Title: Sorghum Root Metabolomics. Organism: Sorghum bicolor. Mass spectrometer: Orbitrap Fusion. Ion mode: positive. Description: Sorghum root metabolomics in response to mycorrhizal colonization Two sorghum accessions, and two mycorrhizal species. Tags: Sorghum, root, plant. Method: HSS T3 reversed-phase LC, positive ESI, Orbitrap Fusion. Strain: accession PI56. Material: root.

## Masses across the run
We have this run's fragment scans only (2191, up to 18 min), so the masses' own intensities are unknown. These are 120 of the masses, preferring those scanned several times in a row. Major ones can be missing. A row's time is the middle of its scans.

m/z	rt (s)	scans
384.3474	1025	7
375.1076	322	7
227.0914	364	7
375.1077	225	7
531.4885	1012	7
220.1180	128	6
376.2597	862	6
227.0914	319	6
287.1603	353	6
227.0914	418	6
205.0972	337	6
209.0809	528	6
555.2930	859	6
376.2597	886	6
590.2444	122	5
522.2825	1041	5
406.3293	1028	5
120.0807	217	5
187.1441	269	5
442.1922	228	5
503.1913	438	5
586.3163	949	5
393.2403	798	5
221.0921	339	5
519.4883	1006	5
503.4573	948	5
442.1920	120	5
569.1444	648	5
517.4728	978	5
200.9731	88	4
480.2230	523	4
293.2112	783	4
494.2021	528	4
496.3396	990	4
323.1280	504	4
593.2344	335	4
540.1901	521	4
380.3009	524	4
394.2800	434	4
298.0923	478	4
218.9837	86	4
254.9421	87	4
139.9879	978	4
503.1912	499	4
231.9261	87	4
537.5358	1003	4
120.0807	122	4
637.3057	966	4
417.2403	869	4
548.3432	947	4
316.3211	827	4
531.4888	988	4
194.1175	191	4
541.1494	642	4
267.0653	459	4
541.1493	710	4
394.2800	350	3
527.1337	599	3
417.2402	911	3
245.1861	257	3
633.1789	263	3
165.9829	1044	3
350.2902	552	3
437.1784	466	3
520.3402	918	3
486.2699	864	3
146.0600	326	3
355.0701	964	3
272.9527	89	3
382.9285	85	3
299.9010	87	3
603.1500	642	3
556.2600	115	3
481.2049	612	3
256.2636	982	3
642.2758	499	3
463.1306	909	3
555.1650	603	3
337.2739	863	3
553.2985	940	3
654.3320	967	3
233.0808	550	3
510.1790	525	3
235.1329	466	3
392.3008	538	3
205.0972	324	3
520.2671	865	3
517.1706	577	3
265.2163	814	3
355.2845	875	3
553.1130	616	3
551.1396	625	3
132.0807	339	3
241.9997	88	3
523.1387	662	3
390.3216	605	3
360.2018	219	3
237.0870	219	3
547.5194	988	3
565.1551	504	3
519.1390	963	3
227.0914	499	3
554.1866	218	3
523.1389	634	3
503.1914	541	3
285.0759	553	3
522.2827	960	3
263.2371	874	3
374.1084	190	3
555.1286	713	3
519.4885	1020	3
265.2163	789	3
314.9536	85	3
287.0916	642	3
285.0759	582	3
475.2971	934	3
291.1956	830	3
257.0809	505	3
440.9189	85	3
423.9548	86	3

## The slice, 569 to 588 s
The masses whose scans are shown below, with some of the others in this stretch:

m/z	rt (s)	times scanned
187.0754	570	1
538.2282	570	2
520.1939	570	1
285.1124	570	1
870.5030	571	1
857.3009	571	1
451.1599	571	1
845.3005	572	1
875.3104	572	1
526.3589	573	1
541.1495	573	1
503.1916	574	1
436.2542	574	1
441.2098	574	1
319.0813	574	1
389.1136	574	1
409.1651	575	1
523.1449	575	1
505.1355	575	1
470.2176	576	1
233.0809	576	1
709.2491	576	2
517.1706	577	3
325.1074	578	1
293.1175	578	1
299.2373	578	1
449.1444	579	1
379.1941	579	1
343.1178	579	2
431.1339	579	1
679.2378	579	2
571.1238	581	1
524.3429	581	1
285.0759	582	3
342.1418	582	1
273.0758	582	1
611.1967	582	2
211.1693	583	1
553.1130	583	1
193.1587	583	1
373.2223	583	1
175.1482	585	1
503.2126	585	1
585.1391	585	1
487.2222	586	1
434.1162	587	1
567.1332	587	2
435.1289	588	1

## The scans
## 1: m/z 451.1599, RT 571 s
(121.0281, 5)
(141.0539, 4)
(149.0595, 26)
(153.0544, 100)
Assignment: The ion is C22H27O10+. (p = 0.99).
Annotated peaks: m/z 121.0281 C7H5O2+ | m/z 141.0539 C7H9O3+ | m/z 149.0595 C9H9O2+ | m/z 153.0544 C8H9O3+

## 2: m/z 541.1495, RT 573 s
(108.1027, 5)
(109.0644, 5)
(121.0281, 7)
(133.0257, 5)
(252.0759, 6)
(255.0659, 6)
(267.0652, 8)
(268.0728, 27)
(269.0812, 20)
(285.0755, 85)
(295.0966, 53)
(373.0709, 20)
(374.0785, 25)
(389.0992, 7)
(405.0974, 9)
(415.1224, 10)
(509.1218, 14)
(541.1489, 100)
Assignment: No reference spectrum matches. No confident formula. Mass differences fit CH4O to 509.1218. Small ions: 109.0644 C7H9O+.

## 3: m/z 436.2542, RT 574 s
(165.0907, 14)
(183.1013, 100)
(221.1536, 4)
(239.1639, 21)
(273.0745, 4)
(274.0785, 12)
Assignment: C20H38NO9+; most likely C20H34O9 as [M+NH4]+. No structure assigned. (p = 0.99).
Annotated peaks: m/z 165.0907 C10H13O2+ | m/z 183.1013 C10H15O3+ | m/z 221.1536 C14H21O2+ | m/z 239.1639 C14H23O3+ loss of C6H15NO6

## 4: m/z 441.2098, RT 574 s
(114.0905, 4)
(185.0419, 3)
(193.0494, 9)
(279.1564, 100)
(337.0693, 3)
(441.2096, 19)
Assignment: Appears at about the same time as scan 3, and together they fit one molecule, C20H34O9, as [M+NH4]+ there and [M+Na]+ here. So this ion is probably C20H34NaO9+.
Annotated peaks: m/z 193.0494 C10H9O4+ | m/z 279.1564 C14H24NaO4+ loss of C6H10O5 | m/z 441.2096 C20H34NaO9+ precursor

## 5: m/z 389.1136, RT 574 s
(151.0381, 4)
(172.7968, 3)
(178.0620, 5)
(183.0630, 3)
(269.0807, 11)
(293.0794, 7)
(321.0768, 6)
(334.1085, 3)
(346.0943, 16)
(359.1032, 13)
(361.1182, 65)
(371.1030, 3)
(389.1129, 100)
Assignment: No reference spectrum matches. No confident formula. Mass differences fit CO to 361.1182. Small ions: 151.0381 C8H7O3+.

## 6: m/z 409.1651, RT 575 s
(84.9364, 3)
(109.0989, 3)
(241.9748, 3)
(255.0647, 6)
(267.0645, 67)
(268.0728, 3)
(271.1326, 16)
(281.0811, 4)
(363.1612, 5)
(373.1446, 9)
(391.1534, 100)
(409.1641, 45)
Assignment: The ion is C24H25O6+. (p = 0.99).
Annotated peaks: m/z 255.0647 C15H11O4+ loss of C9H14O2 | m/z 267.0645 C16H11O4+ loss of C8H14O2 | m/z 271.1326 C17H19O3+ loss of C7H6O3 | m/z 391.1534 C24H23O5+ loss of H2O | m/z 409.1641 C24H25O6+ precursor

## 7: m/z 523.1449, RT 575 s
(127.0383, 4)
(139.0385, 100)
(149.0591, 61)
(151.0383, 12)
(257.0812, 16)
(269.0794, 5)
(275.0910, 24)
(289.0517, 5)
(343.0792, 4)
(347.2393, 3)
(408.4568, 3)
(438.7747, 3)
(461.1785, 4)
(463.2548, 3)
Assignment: C24H27O13+; most likely C24H26O13 as [M+H]+. No structure assigned. (p = 0.95). Class: Flavonoids.
Annotated peaks: m/z 127.0383 C6H7O3+ | m/z 139.0385 C7H7O3+ | m/z 149.0591 C9H9O2+ | m/z 151.0383 C8H7O3+ | m/z 269.0794 C16H13O4+ | m/z 275.0910 C15H15O5+ | m/z 343.0792 C18H15O7+ loss of C6H12O6
Structure candidates for C24H26O13 [M+H]+, most likely first: 13% O=C(O)CC(=O)OCC1OC(Oc2cc(O)c3c(c2)OC(c2ccc(O)cc2)C(O)C3)C(O)C(O)C1O (in silico) | 4% O=C(O)CC(=O)OCC1OC(OC2Cc3c(O)cc(O)cc3OC2c2ccc(O)cc2)C(O)C(O)C1O (in silico) | 83% not listed

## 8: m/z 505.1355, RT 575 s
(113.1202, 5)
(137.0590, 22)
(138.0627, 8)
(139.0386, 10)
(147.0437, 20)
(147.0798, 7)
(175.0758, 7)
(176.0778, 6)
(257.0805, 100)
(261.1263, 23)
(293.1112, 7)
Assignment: Tentative composition C24H25O12+. This ion alone may not settle the call. (p = 0.54).
Annotated peaks: m/z 137.0590 C8H9O2+ | m/z 139.0386 C7H7O3+ | m/z 147.0437 C9H7O2+ | m/z 147.0798 C10H11O+ | m/z 257.0805 C15H13O4+ | m/z 261.1263 C19H17O+

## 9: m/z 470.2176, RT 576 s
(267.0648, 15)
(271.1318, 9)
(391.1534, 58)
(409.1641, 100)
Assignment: Formula C26H31NO7 ([M+H]+), rings plus double bonds: 12. No structure assigned.
Annotated peaks: m/z 267.0648 C16H11O4+ | m/z 271.1318 C17H19O3+ loss of C9H13NO4 | m/z 391.1534 C24H23O5+ | m/z 409.1641 C24H25O6+ loss of C2H7NO

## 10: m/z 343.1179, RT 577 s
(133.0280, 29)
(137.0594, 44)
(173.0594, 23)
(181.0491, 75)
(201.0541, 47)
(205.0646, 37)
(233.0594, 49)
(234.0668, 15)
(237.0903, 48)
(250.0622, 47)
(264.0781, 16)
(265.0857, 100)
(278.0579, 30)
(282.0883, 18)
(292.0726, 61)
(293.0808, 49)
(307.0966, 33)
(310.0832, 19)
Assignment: C19H19O6+; most likely C19H18O6 as [M+H]+. No structure assigned. (p = 0.99).
Annotated peaks: m/z 133.0280 C8H5O2+ | m/z 137.0594 C8H9O2+ | m/z 173.0594 C11H9O2+ loss of C8H10O4 | m/z 181.0491 C9H9O4+ loss of C10H10O2 | m/z 201.0541 C12H9O3+ loss of C7H10O3 | m/z 205.0646 C15H9O+ loss of C4H10O5 | m/z 233.0594 C16H9O2+ | m/z 234.0668 C16H10O2+• | m/z 237.0903 C16H13O2+ loss of C3H6O4 | m/z 250.0622 C16H10O3+• | m/z 264.0781 C17H12O3+• | m/z 265.0857 C17H13O3+ loss of C2H6O3 | m/z 282.0883 C17H14O4+• | m/z 292.0726 C18H12O4+• | m/z 293.0808 C18H13O4+ | m/z 310.0832 C18H14O5+•
Structure candidates for C19H18O6 [M+H]+, most likely first: 14% Decarboxylated 8,5'-diferulic acid, COc1cc(C=Cc2cc(C=CC(=O)O)cc(OC)c2O)ccc1O | 8% COc1cc(C=Cc2cc(O)c(OC)cc2C=CC(=O)O)ccc1O | 78% not listed

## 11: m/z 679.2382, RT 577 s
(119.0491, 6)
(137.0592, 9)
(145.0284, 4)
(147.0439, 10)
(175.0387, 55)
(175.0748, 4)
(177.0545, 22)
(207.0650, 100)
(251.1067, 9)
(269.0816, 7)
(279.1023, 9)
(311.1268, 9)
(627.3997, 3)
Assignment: The ion is C36H39O13+. A better scan would help confirm this. (p = 0.96).
Annotated peaks: m/z 119.0491 C8H7O+ | m/z 137.0592 C8H9O2+ | m/z 147.0439 C9H7O2+ | m/z 175.0387 C10H7O3+ | m/z 177.0545 C10H9O3+ | m/z 207.0650 C11H11O4+ | m/z 251.1067 C17H15O2+ | m/z 311.1268 C19H19O4+

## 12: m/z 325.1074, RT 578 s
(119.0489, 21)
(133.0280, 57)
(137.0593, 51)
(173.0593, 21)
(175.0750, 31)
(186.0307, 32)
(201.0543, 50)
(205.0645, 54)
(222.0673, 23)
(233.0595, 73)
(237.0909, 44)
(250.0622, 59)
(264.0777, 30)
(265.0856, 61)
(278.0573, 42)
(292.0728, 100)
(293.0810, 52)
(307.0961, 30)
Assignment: Elutes with scan 10, and together they fit one molecule, C19H18O6, as [M+H]+ there and [M+H-H2O]+ here. The ion is then C19H17O5+.
Annotated peaks: m/z 119.0489 C8H7O+ | m/z 133.0280 C8H5O2+ loss of C11H12O3 | m/z 137.0593 C8H9O2+ loss of C11H8O3 | m/z 173.0593 C11H9O2+ loss of C8H8O3 | m/z 175.0750 C11H11O2+ loss of C8H6O3 | m/z 186.0307 C11H6O3+• | m/z 201.0543 C12H9O3+ loss of C7H8O2 | m/z 205.0645 C15H9O+ loss of C4H8O4 | m/z 222.0673 C15H10O2+• | m/z 233.0595 C16H9O2+ loss of C3H8O3 | m/z 237.0909 C16H13O2+ loss of C3H4O3 | m/z 250.0622 C16H10O3+• | m/z 264.0777 C17H12O3+• | m/z 265.0856 C17H13O3+ loss of C2H4O2 | m/z 278.0573 C17H10O4+• | m/z 292.0728 C18H12O4+• | m/z 307.0961 C19H15O4+ loss of H2O

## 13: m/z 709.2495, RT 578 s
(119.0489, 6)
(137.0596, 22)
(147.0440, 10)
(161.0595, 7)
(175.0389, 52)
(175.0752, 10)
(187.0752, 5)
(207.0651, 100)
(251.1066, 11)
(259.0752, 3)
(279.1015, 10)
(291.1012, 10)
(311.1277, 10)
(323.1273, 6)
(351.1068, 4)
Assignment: The ion is C37H41O14+. (p = 0.96). Class: 2-arylbenzofuran flavonoids.
Annotated peaks: m/z 119.0489 C8H7O+ | m/z 137.0596 C8H9O2+ | m/z 147.0440 C9H7O2+ | m/z 161.0595 C10H9O2+ | m/z 175.0389 C10H7O3+ | m/z 175.0752 C11H11O2+ | m/z 187.0752 C12H11O2+ | m/z 207.0651 C11H11O4+ | m/z 251.1066 C17H15O2+ | m/z 279.1015 C18H15O3+ | m/z 291.1012 C19H15O3+ | m/z 311.1277 C19H19O4+ | m/z 323.1273 C20H19O4+ | m/z 351.1068 C17H19O8+

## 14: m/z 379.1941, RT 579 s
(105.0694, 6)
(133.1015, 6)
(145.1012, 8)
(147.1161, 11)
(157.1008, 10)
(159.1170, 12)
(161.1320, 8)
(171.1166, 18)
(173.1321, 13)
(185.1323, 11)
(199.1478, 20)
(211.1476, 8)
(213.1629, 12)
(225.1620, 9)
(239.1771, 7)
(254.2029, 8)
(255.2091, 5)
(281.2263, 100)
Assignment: Tentative composition C21H31O4S+. (p = 0.70).
Annotated peaks: m/z 105.0694 C8H9+ | m/z 133.1015 C10H13+ | m/z 145.1012 C11H13+ | m/z 147.1161 C11H15+ | m/z 157.1008 C12H13+ | m/z 159.1170 C12H15+ | m/z 161.1320 C12H17+ | m/z 171.1166 C13H15+ | m/z 173.1321 C13H17+ | m/z 185.1323 C14H17+ loss of C7H14O4S | m/z 199.1478 C15H19+ loss of C6H12O4S | m/z 211.1476 C16H19+ loss of C5H12O4S | m/z 213.1629 C16H21+ loss of C5H10O4S | m/z 255.2091 C19H27+ loss of C2H4O4S | m/z 281.2263 C21H29+ loss of H2O4S

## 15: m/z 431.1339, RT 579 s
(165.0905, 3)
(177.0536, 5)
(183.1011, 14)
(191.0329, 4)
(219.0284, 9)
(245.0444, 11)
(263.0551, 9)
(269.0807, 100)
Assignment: Tentatively Ononin, COc1ccc(-c2coc3cc(OC4OC(CO)C(O)C(O)C4O)ccc3c2=O)cc1 or a related isomer (C22H22O9, [M+H]+). (p = 0.65).
Annotated peaks: m/z 177.0536 C10H9O3+ | m/z 183.1011 C10H15O3+ | m/z 219.0284 C11H7O5+ | m/z 245.0444 C13H9O5+ loss of C9H14O4 | m/z 263.0551 C13H11O6+ loss of C9H12O3 | m/z 269.0807 C16H13O4+ loss of C6H10O5
Structure candidates for C22H22O9 [M+H]+, most likely first: 17% Ononin, COc1ccc(-c2coc3cc(OC4OC(CO)C(O)C(O)C4O)ccc3c2=O)cc1 | 83% not listed

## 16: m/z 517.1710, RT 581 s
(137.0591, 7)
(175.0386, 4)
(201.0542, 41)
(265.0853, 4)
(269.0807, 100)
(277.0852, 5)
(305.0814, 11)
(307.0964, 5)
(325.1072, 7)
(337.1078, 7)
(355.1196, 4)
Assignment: The ion is C26H29O11+. (p = 0.96).
Annotated peaks: m/z 137.0591 C8H9O2+ | m/z 175.0386 C10H7O3+ | m/z 201.0542 C12H9O3+ | m/z 265.0853 C17H13O3+ | m/z 269.0807 C16H13O4+ | m/z 277.0852 C18H13O3+ | m/z 307.0964 C19H15O4+

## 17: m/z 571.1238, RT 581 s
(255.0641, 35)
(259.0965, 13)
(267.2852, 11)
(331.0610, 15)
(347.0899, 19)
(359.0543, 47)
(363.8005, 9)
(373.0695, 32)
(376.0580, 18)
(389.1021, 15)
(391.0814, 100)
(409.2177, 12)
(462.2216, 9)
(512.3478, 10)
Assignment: Tentative composition C31H23O11+. This ion alone may not settle the call.

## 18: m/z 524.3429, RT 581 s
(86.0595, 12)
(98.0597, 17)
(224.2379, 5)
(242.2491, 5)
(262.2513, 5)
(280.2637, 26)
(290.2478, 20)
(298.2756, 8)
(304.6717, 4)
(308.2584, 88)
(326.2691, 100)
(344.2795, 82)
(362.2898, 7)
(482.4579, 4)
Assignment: C25H50NO10+; most likely C25H49NO10 as [M+H]+. No structure assigned.

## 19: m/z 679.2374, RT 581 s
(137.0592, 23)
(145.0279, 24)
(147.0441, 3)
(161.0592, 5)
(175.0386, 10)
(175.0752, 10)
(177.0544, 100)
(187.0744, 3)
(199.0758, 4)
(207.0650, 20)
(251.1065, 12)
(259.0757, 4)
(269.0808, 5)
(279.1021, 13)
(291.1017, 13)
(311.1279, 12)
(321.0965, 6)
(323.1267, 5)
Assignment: The ion is C36H39O13+. (p = 0.98).
Annotated peaks: m/z 137.0592 C8H9O2+ | m/z 145.0279 C9H5O2+ | m/z 161.0592 C10H9O2+ | m/z 175.0386 C10H7O3+ | m/z 175.0752 C11H11O2+ | m/z 177.0544 C10H9O3+ | m/z 207.0650 C11H11O4+ | m/z 251.1065 C17H15O2+ | m/z 269.0808 C16H13O4+ | m/z 321.0965 C16H17O7+ | m/z 323.1267 C20H19O4+

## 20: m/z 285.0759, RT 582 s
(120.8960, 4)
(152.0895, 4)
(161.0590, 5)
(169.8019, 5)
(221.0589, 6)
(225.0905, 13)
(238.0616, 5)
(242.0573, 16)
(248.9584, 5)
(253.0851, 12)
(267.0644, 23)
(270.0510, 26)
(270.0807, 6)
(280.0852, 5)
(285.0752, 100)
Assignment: Tentatively Acacetin, COc1ccc(-c2cc(=O)c3c(O)cc(O)cc3o2)cc1 or a related isomer (C16H12O5, [M+H]+). A better scan would help confirm this. (p = 0.50).
Annotated peaks: m/z 161.0590 C10H9O2+ loss of C6H4O3 | m/z 221.0589 C15H9O2+ loss of CH2O2 + H2O | m/z 238.0616 C15H10O3+• | m/z 242.0573 C14H10O4+• | m/z 267.0644 C16H11O4+ loss of H2O | m/z 270.0510 C15H10O5+• | m/z 285.0752 C16H13O5+ precursor
Structure candidates for C16H12O5 [M+H]+, most likely first: 19% Acacetin, COc1ccc(-c2cc(=O)c3c(O)cc(O)cc3o2)cc1 | 7% Genkwanin, COc1cc(O)c2c(=O)cc(-c3ccc(O)cc3)oc2c1 | 74% not listed

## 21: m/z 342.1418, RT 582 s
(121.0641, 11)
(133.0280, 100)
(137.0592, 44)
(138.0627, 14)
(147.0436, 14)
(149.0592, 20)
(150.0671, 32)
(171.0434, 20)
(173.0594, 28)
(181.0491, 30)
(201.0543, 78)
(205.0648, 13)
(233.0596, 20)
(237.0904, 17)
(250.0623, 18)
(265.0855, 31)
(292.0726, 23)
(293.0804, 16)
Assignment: The ion is C20H21O5+. What was isolated is the M+1 isotope of that ion. (p = 0.94)

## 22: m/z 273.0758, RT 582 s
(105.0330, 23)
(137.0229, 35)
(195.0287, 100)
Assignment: C15H13O5+; most likely C15H12O5 as [M+H]+. No structure assigned. (p = 1.00). Class: Benzene and substituted derivatives.
Annotated peaks: m/z 105.0330 C7H5O+ loss of C8H8O4 | m/z 137.0229 C7H5O3+ loss of C8H8O2 | m/z 195.0287 C9H7O5+ loss of C6H6
Structure candidates for C15H12O5 [M+H]+, most likely first: 18% 2-(4-benzoyl-3-hydroxyphenoxy)acetic acid, O=C(O)COc1ccc(C(=O)c2ccccc2)c(O)c1 (in silico) | 11% 1-(2-benzoyl-3,5-dihydroxyphenyl)-2-hydroxyethanone, O=C(CO)c1cc(O)cc(O)c1C(=O)c1ccccc1 | 71% not listed

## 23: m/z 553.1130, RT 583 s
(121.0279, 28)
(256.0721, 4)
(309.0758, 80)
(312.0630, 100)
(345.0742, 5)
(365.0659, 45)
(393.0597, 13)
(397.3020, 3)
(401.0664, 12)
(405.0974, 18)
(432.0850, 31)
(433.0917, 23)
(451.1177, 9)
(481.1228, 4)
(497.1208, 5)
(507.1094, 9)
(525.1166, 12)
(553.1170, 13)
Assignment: C31H21O10+; most likely C31H20O10 as [M+H]+. No structure assigned.

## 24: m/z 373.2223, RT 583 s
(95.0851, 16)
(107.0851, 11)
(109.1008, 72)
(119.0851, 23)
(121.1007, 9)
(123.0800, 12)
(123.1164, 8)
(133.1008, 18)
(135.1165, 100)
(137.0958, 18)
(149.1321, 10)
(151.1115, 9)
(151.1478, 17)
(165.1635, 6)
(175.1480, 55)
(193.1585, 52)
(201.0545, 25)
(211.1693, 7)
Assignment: C19H33O7+; most likely C19H32O7 as [M+H]+. No structure assigned. (p = 0.83). Class: Fatty Acyls.
Annotated peaks: m/z 95.0851 C7H11+ | m/z 107.0851 C8H11+ | m/z 109.1008 C8H13+ | m/z 119.0851 C9H11+ | m/z 121.1007 C9H13+ | m/z 123.0800 C8H11O+ | m/z 123.1164 C9H15+ | m/z 133.1008 C10H13+ | m/z 135.1165 C10H15+ | m/z 137.0958 C9H13O+ | m/z 149.1321 C11H17+ | m/z 151.1115 C10H15O+ | m/z 151.1478 C11H19+ | m/z 165.1635 C12H21+ | m/z 175.1480 C13H19+ loss of C6H14O7 | m/z 193.1585 C13H21O+ loss of C6H12O6 | m/z 201.0545 C12H9O3+ | m/z 211.1693 C13H23O2+ loss of C6H10O5

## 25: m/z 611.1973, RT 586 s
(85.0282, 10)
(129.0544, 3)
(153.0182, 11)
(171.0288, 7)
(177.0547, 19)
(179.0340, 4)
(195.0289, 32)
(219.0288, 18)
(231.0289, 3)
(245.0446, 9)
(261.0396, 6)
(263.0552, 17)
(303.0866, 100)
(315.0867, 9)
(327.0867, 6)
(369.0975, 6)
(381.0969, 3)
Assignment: The ion is C28H35O15+.

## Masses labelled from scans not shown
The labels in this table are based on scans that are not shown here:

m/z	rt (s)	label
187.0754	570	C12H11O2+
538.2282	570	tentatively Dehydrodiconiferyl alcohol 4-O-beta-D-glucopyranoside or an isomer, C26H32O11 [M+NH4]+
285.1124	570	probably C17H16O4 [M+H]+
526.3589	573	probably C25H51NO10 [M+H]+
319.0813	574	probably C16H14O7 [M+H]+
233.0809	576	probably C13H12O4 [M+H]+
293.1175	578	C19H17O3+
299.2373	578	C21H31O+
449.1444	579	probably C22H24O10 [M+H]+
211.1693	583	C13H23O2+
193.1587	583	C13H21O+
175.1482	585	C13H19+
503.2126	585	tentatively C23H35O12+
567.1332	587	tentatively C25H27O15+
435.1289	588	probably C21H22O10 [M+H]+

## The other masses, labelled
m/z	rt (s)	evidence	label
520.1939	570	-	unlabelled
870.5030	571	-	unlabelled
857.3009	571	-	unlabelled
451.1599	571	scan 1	C22H27O10+
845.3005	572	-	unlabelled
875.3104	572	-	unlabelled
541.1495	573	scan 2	unlabelled
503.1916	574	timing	probably [M+H-H2O]+ of the molecule that gives 538.2282 (C26H32O11)
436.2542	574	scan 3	probably C20H34O9 [M+NH4]+
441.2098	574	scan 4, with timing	probably [M+Na]+ of the molecule that gives 436.2542 (C20H34O9)
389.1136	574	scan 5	unlabelled
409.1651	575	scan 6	C24H25O6+
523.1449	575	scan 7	probably C24H26O13 [M+H]+
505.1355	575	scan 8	tentatively C24H25O12+
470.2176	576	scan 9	probably C26H31NO7 [M+H]+
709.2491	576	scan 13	C37H41O14+
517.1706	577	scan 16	C26H29O11+
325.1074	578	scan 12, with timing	probably [M+H-H2O]+ of the molecule that gives 343.1178 (C19H18O6)
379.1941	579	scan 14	tentatively C21H31O4S+
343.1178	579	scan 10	probably C19H18O6 [M+H]+
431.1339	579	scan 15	tentatively Ononin or an isomer, C22H22O9 [M+H]+
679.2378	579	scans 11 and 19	probably C36H39O13+
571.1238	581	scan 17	tentatively C31H23O11+
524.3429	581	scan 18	probably C25H49NO10 [M+H]+
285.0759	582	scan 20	tentatively Acacetin or an isomer, C16H12O5 [M+H]+
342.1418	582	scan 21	perhaps an isotope peak of C20H21O5+
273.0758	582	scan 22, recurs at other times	probably C15H12O5 [M+H]+ (perhaps background, or a peak's tail)
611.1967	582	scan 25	probably C28H35O15+
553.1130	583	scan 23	probably C31H20O10 [M+H]+
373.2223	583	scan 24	probably C19H32O7 [M+H]+
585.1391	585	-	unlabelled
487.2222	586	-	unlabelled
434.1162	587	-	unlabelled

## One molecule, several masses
- At 570 s, 2 masses probably come from one molecule, tentatively Dehydrodiconiferyl alcohol 4-O-beta-D-glucopyranoside or an isomer (C26H32O11): 538.2282 [M+NH4]+ and 503.1916 [M+H-H2O]+.
- At 574 s, 2 masses probably come from one molecule, C20H34O9: 436.2542 [M+NH4]+ and 441.2098 [M+Na]+.
- At 579 s, 2 masses probably come from one molecule, C19H18O6: 343.1178 [M+H]+ and 325.1074 [M+H-H2O]+.